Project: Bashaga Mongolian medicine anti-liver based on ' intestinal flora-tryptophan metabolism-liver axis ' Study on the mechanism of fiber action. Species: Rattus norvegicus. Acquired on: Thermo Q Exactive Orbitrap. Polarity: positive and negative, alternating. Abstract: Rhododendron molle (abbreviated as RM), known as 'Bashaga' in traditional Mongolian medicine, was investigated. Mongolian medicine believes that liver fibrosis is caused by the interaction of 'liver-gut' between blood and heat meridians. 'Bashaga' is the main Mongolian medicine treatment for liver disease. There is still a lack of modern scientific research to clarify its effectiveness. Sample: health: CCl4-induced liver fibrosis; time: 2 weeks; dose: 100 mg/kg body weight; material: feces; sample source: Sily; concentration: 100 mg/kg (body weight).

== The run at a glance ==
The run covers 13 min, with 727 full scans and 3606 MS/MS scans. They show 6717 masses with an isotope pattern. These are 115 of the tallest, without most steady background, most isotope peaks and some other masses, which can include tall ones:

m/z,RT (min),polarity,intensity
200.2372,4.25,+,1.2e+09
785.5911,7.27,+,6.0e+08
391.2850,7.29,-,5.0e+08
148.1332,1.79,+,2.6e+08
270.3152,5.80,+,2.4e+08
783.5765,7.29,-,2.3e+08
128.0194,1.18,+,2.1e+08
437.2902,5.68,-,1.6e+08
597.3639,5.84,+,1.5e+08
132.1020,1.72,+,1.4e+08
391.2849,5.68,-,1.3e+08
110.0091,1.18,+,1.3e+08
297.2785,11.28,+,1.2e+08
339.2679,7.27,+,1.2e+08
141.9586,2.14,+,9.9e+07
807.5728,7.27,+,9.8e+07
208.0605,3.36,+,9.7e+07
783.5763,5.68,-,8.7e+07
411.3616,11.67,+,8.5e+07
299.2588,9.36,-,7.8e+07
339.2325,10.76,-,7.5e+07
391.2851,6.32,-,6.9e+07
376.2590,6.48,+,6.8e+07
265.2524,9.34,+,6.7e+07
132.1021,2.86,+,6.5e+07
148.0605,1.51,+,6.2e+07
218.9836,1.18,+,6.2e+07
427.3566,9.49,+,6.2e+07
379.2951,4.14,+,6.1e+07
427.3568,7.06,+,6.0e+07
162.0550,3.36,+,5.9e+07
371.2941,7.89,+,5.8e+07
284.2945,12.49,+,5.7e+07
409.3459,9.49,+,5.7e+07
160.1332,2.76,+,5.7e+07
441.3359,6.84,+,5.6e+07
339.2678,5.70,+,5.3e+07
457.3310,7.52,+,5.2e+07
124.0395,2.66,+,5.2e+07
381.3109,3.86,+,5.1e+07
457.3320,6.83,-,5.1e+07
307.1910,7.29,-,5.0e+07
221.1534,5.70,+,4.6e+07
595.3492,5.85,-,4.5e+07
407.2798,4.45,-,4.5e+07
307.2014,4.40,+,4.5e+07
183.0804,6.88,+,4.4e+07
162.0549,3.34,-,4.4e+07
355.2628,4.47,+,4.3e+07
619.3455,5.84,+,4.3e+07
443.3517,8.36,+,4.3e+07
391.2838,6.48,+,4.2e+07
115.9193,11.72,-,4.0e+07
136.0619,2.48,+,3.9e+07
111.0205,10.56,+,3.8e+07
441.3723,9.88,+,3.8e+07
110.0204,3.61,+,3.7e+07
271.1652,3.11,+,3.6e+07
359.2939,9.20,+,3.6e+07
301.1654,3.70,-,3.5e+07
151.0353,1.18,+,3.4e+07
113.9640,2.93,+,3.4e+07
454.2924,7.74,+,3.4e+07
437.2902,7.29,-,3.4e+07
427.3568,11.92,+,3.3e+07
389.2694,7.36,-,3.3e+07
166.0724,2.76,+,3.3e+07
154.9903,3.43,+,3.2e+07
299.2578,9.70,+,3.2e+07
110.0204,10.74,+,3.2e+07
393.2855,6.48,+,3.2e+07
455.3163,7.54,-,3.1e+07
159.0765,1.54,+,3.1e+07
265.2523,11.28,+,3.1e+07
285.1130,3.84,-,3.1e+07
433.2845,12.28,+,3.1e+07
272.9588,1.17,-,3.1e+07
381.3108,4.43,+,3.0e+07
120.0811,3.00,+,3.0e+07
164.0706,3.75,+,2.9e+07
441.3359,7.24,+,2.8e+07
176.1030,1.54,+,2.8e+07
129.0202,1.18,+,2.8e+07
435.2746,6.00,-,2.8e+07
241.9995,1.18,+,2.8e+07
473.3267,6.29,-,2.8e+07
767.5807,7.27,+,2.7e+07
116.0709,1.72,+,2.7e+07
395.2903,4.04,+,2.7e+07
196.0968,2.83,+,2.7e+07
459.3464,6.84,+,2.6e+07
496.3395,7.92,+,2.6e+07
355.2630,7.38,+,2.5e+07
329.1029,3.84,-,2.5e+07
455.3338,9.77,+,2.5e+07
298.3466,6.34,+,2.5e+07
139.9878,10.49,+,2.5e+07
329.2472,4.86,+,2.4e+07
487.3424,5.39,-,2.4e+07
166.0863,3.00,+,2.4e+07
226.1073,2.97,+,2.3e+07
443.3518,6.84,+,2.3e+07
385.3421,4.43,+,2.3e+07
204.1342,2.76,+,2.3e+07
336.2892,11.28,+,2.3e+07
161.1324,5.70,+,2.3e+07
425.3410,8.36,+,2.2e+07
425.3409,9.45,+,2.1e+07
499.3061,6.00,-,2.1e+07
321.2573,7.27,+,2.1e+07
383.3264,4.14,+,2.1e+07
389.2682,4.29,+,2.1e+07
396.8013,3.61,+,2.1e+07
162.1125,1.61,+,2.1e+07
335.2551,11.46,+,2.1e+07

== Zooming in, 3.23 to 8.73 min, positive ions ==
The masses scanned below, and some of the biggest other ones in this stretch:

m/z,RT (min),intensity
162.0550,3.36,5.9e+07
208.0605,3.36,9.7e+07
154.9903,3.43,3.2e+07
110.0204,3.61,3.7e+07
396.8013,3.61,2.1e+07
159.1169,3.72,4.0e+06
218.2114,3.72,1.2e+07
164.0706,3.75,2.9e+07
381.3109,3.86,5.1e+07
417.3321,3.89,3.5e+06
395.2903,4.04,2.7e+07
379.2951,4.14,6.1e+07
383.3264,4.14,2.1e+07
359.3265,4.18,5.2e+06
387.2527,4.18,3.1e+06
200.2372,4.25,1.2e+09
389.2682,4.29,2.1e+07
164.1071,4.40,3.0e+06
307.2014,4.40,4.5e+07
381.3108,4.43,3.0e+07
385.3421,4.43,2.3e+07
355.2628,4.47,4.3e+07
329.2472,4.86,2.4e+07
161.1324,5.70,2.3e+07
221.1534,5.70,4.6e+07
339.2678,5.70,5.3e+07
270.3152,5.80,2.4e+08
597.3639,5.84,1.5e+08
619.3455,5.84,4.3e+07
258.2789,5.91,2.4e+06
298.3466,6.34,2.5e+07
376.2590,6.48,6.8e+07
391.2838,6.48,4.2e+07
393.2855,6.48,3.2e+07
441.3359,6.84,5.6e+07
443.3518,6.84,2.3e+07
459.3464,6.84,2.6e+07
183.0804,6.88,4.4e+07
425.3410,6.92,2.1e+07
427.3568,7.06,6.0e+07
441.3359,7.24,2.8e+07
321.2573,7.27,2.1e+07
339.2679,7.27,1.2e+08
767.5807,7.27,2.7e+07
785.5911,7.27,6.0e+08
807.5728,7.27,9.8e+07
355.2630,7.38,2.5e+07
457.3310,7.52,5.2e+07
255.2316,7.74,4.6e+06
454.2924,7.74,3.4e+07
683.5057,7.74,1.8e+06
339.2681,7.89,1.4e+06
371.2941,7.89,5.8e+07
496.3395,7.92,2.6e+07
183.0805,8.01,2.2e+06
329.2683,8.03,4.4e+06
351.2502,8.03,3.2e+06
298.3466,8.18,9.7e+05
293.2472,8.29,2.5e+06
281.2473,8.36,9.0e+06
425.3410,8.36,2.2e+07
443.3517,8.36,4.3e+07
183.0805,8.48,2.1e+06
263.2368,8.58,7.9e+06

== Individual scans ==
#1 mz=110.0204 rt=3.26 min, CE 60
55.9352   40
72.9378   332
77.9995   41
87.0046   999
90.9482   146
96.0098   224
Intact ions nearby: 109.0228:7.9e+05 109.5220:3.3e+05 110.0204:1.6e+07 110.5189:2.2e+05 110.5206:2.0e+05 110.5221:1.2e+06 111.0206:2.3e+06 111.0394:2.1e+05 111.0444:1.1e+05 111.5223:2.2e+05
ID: Likely inorganic or metal-containing ion.

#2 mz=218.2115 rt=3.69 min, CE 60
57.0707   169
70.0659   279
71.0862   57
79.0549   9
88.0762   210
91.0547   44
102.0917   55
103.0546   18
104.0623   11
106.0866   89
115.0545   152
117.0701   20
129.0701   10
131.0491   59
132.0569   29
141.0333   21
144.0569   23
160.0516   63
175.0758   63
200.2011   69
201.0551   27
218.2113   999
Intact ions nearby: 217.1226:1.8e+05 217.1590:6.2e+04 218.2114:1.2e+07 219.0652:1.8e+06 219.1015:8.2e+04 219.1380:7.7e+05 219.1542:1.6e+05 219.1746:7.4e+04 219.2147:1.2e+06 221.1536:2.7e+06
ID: Ion formula C12H28NO2+; adduct and structure open.

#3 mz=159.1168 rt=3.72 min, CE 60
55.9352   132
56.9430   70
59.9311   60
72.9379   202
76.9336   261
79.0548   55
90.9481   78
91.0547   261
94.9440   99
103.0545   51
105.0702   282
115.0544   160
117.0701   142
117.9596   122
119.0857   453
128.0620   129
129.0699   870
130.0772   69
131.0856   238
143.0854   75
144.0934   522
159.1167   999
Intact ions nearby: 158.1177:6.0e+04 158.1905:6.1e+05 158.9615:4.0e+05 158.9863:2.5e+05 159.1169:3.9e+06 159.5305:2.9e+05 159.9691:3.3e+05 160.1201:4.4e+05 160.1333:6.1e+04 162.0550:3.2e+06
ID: Ion formula C12H15+; adduct and structure open.

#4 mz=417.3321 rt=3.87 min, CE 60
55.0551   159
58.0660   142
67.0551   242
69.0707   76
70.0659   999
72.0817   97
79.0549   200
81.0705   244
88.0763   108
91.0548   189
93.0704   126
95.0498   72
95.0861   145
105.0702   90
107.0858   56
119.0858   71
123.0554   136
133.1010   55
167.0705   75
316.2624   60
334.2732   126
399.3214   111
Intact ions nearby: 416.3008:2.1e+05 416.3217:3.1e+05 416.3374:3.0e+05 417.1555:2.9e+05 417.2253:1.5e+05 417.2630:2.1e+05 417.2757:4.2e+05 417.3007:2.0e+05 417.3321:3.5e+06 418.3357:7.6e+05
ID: Ion formula C22H45N2O5+; adduct and structure open. Another ion of the same compound would help confirm this.

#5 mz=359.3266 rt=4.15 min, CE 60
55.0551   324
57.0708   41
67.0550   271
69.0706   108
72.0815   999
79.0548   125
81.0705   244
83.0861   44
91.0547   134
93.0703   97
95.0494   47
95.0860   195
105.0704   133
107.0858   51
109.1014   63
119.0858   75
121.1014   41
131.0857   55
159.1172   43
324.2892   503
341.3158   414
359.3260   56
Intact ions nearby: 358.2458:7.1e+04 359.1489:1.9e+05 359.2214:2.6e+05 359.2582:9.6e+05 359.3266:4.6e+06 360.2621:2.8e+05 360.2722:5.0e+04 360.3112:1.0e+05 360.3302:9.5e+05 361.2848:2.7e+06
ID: Likely formula C20H42N2O3 ([M+H]+, ion C20H43N2O3+).
Ranked candidates for C20H42N2O3 [M+H]+: 0.09 NCCCCNC(=O)CCCCCCCCC(O)CCCCCCO (in silico) | 0.07 NCCCCNC(=O)CCCCCCCC(O)CCCCCCCO (in silico) | 0.84 none of these

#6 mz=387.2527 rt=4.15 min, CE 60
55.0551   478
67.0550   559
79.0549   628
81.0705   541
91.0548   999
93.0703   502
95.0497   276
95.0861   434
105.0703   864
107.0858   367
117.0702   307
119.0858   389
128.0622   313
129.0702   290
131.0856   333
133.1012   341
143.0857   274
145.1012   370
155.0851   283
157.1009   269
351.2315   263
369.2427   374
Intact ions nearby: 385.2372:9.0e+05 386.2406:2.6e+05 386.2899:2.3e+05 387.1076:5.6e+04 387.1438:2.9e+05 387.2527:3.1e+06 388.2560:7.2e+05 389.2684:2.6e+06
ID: Ion formula C24H35O4+; adduct and structure open.

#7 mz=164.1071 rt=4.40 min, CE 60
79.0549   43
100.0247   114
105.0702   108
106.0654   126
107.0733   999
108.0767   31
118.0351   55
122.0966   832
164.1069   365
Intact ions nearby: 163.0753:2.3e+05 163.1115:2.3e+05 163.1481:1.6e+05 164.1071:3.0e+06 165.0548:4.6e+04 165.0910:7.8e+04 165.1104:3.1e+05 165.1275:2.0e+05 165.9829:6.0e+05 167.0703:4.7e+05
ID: Likely formula C10H13NO ([M+H]+, ion C10H14NO+). Likely class: Benzene and substituted derivatives.
Ranked candidates for C10H13NO [M+H]+: 0.05 N-(2,4-Dimethylphenyl)acetamide, CC(=O)Nc1ccc(C)cc1C | 0.05 N-(5-methyl-3-methylidenecyclohexa-1,5-dien-1-yl)acetamide, C=C1C=C(NC(C)=O)C=C(C)C1 | 0.03 N-(3,4-dimethylphenyl)acetamide, CC(=O)Nc1ccc(C)c(C)c1 | 0.87 none of these

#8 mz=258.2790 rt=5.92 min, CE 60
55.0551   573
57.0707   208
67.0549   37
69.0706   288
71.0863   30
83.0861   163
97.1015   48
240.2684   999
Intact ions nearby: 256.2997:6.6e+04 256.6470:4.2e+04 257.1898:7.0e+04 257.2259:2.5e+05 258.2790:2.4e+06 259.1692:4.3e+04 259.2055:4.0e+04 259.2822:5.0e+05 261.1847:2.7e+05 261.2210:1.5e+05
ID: Ion formula C16H36NO+; adduct and structure open.

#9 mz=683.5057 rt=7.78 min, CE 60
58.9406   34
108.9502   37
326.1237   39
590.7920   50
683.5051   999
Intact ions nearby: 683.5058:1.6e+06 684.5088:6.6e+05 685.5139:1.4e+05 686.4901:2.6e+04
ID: Likely inorganic or metal-containing ion.

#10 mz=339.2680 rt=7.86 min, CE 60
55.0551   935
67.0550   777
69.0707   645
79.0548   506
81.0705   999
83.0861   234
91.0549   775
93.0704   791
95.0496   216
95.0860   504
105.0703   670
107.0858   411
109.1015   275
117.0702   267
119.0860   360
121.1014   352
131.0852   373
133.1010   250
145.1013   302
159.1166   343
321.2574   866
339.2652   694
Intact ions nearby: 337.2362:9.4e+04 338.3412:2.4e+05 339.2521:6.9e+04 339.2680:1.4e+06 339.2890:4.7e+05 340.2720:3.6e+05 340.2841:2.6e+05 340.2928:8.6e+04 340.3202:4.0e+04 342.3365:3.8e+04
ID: Fragments with one fitting formula: 105.0703 C8H9+, 93.0704 C7H9+, 91.0549 C7H7+, 81.0705 C6H9+, 67.0550 C5H7+. Often a marker: 91.0549 (benzyl or tropylium); isomers are possible.

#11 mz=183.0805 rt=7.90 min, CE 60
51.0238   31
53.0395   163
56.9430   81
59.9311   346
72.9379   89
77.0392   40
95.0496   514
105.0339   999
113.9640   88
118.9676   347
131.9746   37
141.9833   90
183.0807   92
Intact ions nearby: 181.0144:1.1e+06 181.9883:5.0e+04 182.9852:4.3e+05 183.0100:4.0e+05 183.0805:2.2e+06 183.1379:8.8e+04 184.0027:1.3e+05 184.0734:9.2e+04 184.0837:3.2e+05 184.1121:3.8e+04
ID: [M+H]+ of C13H10O, probably Benzophenone, O=C(c1ccccc1)c1ccccc1. Likely class: Benzene and substituted derivatives.
Ranked candidates for C13H10O [M+H]+: 0.89 Benzophenone, O=C(c1ccccc1)c1ccccc1 | 0.11 none of these

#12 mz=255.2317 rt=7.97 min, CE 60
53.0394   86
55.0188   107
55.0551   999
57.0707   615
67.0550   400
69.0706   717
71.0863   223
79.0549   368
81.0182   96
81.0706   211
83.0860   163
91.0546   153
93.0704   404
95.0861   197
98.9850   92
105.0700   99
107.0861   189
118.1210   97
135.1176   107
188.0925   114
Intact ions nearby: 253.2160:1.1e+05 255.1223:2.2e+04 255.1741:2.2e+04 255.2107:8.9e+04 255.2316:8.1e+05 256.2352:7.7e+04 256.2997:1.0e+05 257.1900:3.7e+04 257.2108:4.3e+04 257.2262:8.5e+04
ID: Likely formula C16H30O2 ([M+H]+, ion C16H31O2+). Likely class: Fatty Acyls.

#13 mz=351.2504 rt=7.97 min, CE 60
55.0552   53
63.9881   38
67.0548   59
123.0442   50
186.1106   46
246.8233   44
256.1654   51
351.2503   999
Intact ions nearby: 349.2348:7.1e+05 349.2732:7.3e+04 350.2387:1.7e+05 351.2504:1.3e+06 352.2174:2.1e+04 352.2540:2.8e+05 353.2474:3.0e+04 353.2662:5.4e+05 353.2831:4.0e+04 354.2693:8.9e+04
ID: Likely formula C19H36O4 ([M+Na]+, ion C19H36NaO4+). Likely class: Fatty Acyls. Another ion of the same compound would help confirm this.

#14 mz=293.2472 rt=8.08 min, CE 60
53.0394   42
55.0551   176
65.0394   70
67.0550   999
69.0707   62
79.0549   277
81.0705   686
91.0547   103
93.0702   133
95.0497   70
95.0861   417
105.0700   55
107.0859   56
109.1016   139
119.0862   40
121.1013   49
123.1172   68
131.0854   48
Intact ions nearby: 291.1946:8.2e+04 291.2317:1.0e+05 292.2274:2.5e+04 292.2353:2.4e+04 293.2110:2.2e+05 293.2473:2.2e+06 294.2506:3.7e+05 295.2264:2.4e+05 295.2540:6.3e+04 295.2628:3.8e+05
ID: Tentatively the lipid FA 18:3 methyl ester (C19H32O2, [M+H]+).

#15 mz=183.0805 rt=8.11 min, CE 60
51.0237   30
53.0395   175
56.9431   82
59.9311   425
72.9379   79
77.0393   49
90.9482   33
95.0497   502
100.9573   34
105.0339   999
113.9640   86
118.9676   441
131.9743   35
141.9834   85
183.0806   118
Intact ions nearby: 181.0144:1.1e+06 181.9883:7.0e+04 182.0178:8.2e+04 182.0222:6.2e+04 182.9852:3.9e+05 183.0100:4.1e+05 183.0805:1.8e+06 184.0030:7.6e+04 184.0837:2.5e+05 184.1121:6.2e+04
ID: [M+H]+ of C13H10O, probably Benzophenone, O=C(c1ccccc1)c1ccccc1. Likely class: Benzene and substituted derivatives.
Ranked candidates for C13H10O [M+H]+: 0.89 Benzophenone, O=C(c1ccccc1)c1ccccc1 | 0.11 none of these

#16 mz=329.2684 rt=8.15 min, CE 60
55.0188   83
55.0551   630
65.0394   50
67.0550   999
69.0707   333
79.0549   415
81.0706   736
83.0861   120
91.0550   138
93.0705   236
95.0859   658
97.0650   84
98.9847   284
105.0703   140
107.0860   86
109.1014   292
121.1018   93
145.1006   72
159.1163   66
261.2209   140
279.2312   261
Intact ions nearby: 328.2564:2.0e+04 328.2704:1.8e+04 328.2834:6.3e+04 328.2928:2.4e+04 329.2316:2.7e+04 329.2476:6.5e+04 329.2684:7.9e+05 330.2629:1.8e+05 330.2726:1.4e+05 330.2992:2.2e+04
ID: Comes out with scan 13, and together they fit one molecule, C19H36O4, as [M+Na]+ there and [M+H]+ here. That would make the ion C19H37O4+.

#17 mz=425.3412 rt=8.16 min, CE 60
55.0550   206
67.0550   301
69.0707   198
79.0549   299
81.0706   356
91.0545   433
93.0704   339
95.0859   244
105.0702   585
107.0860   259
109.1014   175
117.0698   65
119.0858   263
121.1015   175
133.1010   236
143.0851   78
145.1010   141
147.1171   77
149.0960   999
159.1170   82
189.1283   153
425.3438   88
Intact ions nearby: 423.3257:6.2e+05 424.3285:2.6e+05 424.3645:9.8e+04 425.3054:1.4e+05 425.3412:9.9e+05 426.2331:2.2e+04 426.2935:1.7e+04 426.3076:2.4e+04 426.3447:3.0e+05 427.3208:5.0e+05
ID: Tentatively alpha-Tocotrienol, CC(C)=CCCC(C)=CCCC(C)=CCCC1(C)CCc2c(C)c(O)c(C)c(C)c2O1 or a related isomer (C29H44O2, [M+H]+). Likely class: Prenol lipids.
Ranked candidates for C29H44O2 [M+H]+: 0.35 alpha-Tocotrienol, CC(C)=CCCC(C)=CCCC(C)=CCCC1(C)CCc2c(C)c(O)c(C)c(C)c2O1 | 0.05 CC(=CCCC(C)=CCCC(C)=CCCC1(C)CCc2c(C)cc(C)c(C)c2O1)CO (in silico) | 0.60 none of these

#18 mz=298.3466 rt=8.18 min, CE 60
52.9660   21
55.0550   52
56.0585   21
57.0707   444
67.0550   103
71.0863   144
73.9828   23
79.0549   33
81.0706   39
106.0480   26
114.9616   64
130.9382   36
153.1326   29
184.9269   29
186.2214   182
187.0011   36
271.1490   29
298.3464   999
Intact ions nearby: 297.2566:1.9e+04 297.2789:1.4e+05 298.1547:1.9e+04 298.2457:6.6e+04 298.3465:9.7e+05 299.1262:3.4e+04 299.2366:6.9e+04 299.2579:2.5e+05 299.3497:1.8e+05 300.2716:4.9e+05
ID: Ion formula C20H44N+; adduct and structure open. Likely class: Organonitrogen compounds. This scan alone may not settle the call.

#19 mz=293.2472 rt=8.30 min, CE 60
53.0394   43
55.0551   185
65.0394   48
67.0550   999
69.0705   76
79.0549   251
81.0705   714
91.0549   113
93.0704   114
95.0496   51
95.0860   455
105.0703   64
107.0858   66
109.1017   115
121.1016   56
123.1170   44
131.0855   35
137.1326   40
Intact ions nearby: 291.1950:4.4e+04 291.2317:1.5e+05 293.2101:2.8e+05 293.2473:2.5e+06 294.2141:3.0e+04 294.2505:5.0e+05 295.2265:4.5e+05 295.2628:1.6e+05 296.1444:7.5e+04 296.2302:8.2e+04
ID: Tentatively the lipid FA 18:3 methyl ester (C19H32O2, [M+H]+).

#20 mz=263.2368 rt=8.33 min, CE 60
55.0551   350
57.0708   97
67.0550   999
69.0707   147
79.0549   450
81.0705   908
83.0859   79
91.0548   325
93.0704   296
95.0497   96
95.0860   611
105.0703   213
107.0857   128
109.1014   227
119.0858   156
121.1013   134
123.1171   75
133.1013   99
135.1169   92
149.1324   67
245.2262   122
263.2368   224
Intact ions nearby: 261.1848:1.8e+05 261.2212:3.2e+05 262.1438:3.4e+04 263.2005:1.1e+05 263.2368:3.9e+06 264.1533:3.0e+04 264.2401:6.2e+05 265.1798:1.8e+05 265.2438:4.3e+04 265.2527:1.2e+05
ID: Ion formula C18H31O+; adduct and structure open. Likely class: Fatty Acyls.

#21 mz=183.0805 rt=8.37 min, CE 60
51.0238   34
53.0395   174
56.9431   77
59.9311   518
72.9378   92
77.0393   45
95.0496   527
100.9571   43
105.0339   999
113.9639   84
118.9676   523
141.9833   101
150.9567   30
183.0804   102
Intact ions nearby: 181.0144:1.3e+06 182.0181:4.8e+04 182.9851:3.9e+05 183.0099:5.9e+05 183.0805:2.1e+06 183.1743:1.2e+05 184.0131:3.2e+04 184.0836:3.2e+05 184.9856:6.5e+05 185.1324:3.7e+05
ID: [M+H]+ of C13H10O, probably Benzophenone, O=C(c1ccccc1)c1ccccc1. Likely class: Benzene and substituted derivatives.
Ranked candidates for C13H10O [M+H]+: 0.89 Benzophenone, O=C(c1ccccc1)c1ccccc1 | 0.11 none of these

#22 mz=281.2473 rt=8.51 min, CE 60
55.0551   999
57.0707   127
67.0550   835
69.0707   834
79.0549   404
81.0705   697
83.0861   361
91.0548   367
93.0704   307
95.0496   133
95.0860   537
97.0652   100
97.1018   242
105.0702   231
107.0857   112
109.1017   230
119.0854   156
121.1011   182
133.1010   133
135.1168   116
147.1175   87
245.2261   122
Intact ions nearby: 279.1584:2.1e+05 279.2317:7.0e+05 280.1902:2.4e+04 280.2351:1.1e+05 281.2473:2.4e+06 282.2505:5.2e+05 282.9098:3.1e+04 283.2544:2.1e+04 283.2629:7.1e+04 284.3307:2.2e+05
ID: Ion formula C18H33O2+; adduct and structure open. Likely class: Fatty Acyls.

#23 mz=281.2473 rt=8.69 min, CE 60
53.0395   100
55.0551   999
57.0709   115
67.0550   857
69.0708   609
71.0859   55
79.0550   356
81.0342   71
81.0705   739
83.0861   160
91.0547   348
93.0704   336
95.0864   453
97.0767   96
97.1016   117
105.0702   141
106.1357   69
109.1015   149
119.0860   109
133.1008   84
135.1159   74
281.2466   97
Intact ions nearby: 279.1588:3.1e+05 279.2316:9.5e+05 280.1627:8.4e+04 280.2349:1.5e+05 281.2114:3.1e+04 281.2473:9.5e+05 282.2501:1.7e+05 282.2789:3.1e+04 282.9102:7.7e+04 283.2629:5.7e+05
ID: Ion formula C18H33O2+; adduct and structure open. Likely class: Fatty Acyls.

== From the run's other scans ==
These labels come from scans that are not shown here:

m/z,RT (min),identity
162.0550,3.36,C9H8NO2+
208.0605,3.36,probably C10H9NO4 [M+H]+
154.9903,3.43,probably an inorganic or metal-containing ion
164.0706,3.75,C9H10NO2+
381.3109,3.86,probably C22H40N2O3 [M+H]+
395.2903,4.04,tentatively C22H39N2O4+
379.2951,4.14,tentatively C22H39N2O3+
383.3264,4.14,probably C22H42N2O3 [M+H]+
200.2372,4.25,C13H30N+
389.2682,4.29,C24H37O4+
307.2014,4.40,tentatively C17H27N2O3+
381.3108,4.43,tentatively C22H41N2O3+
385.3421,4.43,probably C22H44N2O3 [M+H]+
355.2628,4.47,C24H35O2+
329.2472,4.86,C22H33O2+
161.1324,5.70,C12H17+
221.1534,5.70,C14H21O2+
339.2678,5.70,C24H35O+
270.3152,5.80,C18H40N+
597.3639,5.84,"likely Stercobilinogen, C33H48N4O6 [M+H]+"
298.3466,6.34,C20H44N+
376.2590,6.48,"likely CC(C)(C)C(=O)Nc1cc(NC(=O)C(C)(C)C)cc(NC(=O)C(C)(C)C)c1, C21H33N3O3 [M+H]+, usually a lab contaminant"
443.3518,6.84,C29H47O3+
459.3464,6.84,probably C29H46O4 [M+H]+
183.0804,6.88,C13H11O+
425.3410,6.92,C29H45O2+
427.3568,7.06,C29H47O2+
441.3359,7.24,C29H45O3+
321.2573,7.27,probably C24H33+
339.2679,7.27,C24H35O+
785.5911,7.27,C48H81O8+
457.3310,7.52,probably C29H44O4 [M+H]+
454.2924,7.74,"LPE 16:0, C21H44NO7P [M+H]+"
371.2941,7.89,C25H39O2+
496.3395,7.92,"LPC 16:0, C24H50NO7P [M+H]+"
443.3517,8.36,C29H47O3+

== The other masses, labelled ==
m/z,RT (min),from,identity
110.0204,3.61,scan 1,probably an inorganic or metal-containing ion
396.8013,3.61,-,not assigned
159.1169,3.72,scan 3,C12H15+
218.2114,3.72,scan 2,C12H28NO2+
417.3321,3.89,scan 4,probably C22H45N2O5+
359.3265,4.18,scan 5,probably C20H42N2O3 [M+H]+
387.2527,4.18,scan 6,C24H35O4+
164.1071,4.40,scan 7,probably C10H13NO [M+H]+
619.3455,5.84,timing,probably [M+Na]+ of the molecule that gives 597.3639 (likely Stercobilinogen)
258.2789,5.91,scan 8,C16H36NO+
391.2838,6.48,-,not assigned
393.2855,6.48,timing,"probably [M+NH4]+ of the molecule that gives 376.2590 (C21H33N3O3), usually a lab contaminant"
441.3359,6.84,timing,probably [M+H-H2O]+ of the molecule that gives 459.3464 (C29H46O4)
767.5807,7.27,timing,probably [M+H-H2O]+ of the molecule that gives 785.5911 (C48H80O8)
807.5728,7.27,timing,probably [M+Na]+ of the molecule that gives 785.5911 (C48H80O8)
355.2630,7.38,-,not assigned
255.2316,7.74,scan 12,probably C16H30O2 [M+H]+
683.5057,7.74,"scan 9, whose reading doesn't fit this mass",not assigned
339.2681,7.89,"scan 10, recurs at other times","not assigned (perhaps background, or a peak's tail)"
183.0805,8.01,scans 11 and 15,"likely Benzophenone, C13H10O [M+H]+, usually a lab contaminant"
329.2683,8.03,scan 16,probably C19H36O4 [M+H]+
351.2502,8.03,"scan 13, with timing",probably [M+Na]+ of the molecule that gives 329.2683 (C19H36O4)
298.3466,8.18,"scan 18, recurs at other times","probably C20H44N+ (perhaps background, or a peak's tail)"
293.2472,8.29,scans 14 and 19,"tentatively FA 18:3 methyl ester, C19H32O2 [M+H]+"
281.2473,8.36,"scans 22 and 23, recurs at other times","C18H33O2+ (perhaps background, or a peak's tail)"
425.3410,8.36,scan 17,"tentatively alpha-Tocotrienol or an isomer, C29H44O2 [M+H]+"
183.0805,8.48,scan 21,"likely Benzophenone, C13H10O [M+H]+, usually a lab contaminant"
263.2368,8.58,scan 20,C18H31O+

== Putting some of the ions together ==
- At 5.84 min, 2 masses probably come from one molecule, likely Stercobilinogen (C33H48N4O6): 597.3639 [M+H]+ and 619.3455 [M+Na]+.
- At 6.48 min, 2 masses probably come from one molecule, likely CC(C)(C)C(=O)Nc1cc(NC(=O)C(C)(C)C)cc(NC(=O)C(C)(C)C)c1 (C21H33N3O3), usually a lab contaminant: 376.2590 [M+H]+ and 393.2855 [M+NH4]+.
- At 6.84 min, 2 masses probably come from one molecule, C29H46O4: 459.3464 [M+H]+ and 441.3359 [M+H-H2O]+.
- At 7.27 min, 3 masses probably come from one molecule, C48H80O8: 785.5911 [M+H]+, 807.5728 [M+Na]+ and 767.5807 [M+H-H2O]+.
- At 8.03 min, 2 masses probably come from one molecule, C19H36O4: 329.2683 [M+H]+ and 351.2502 [M+Na]+.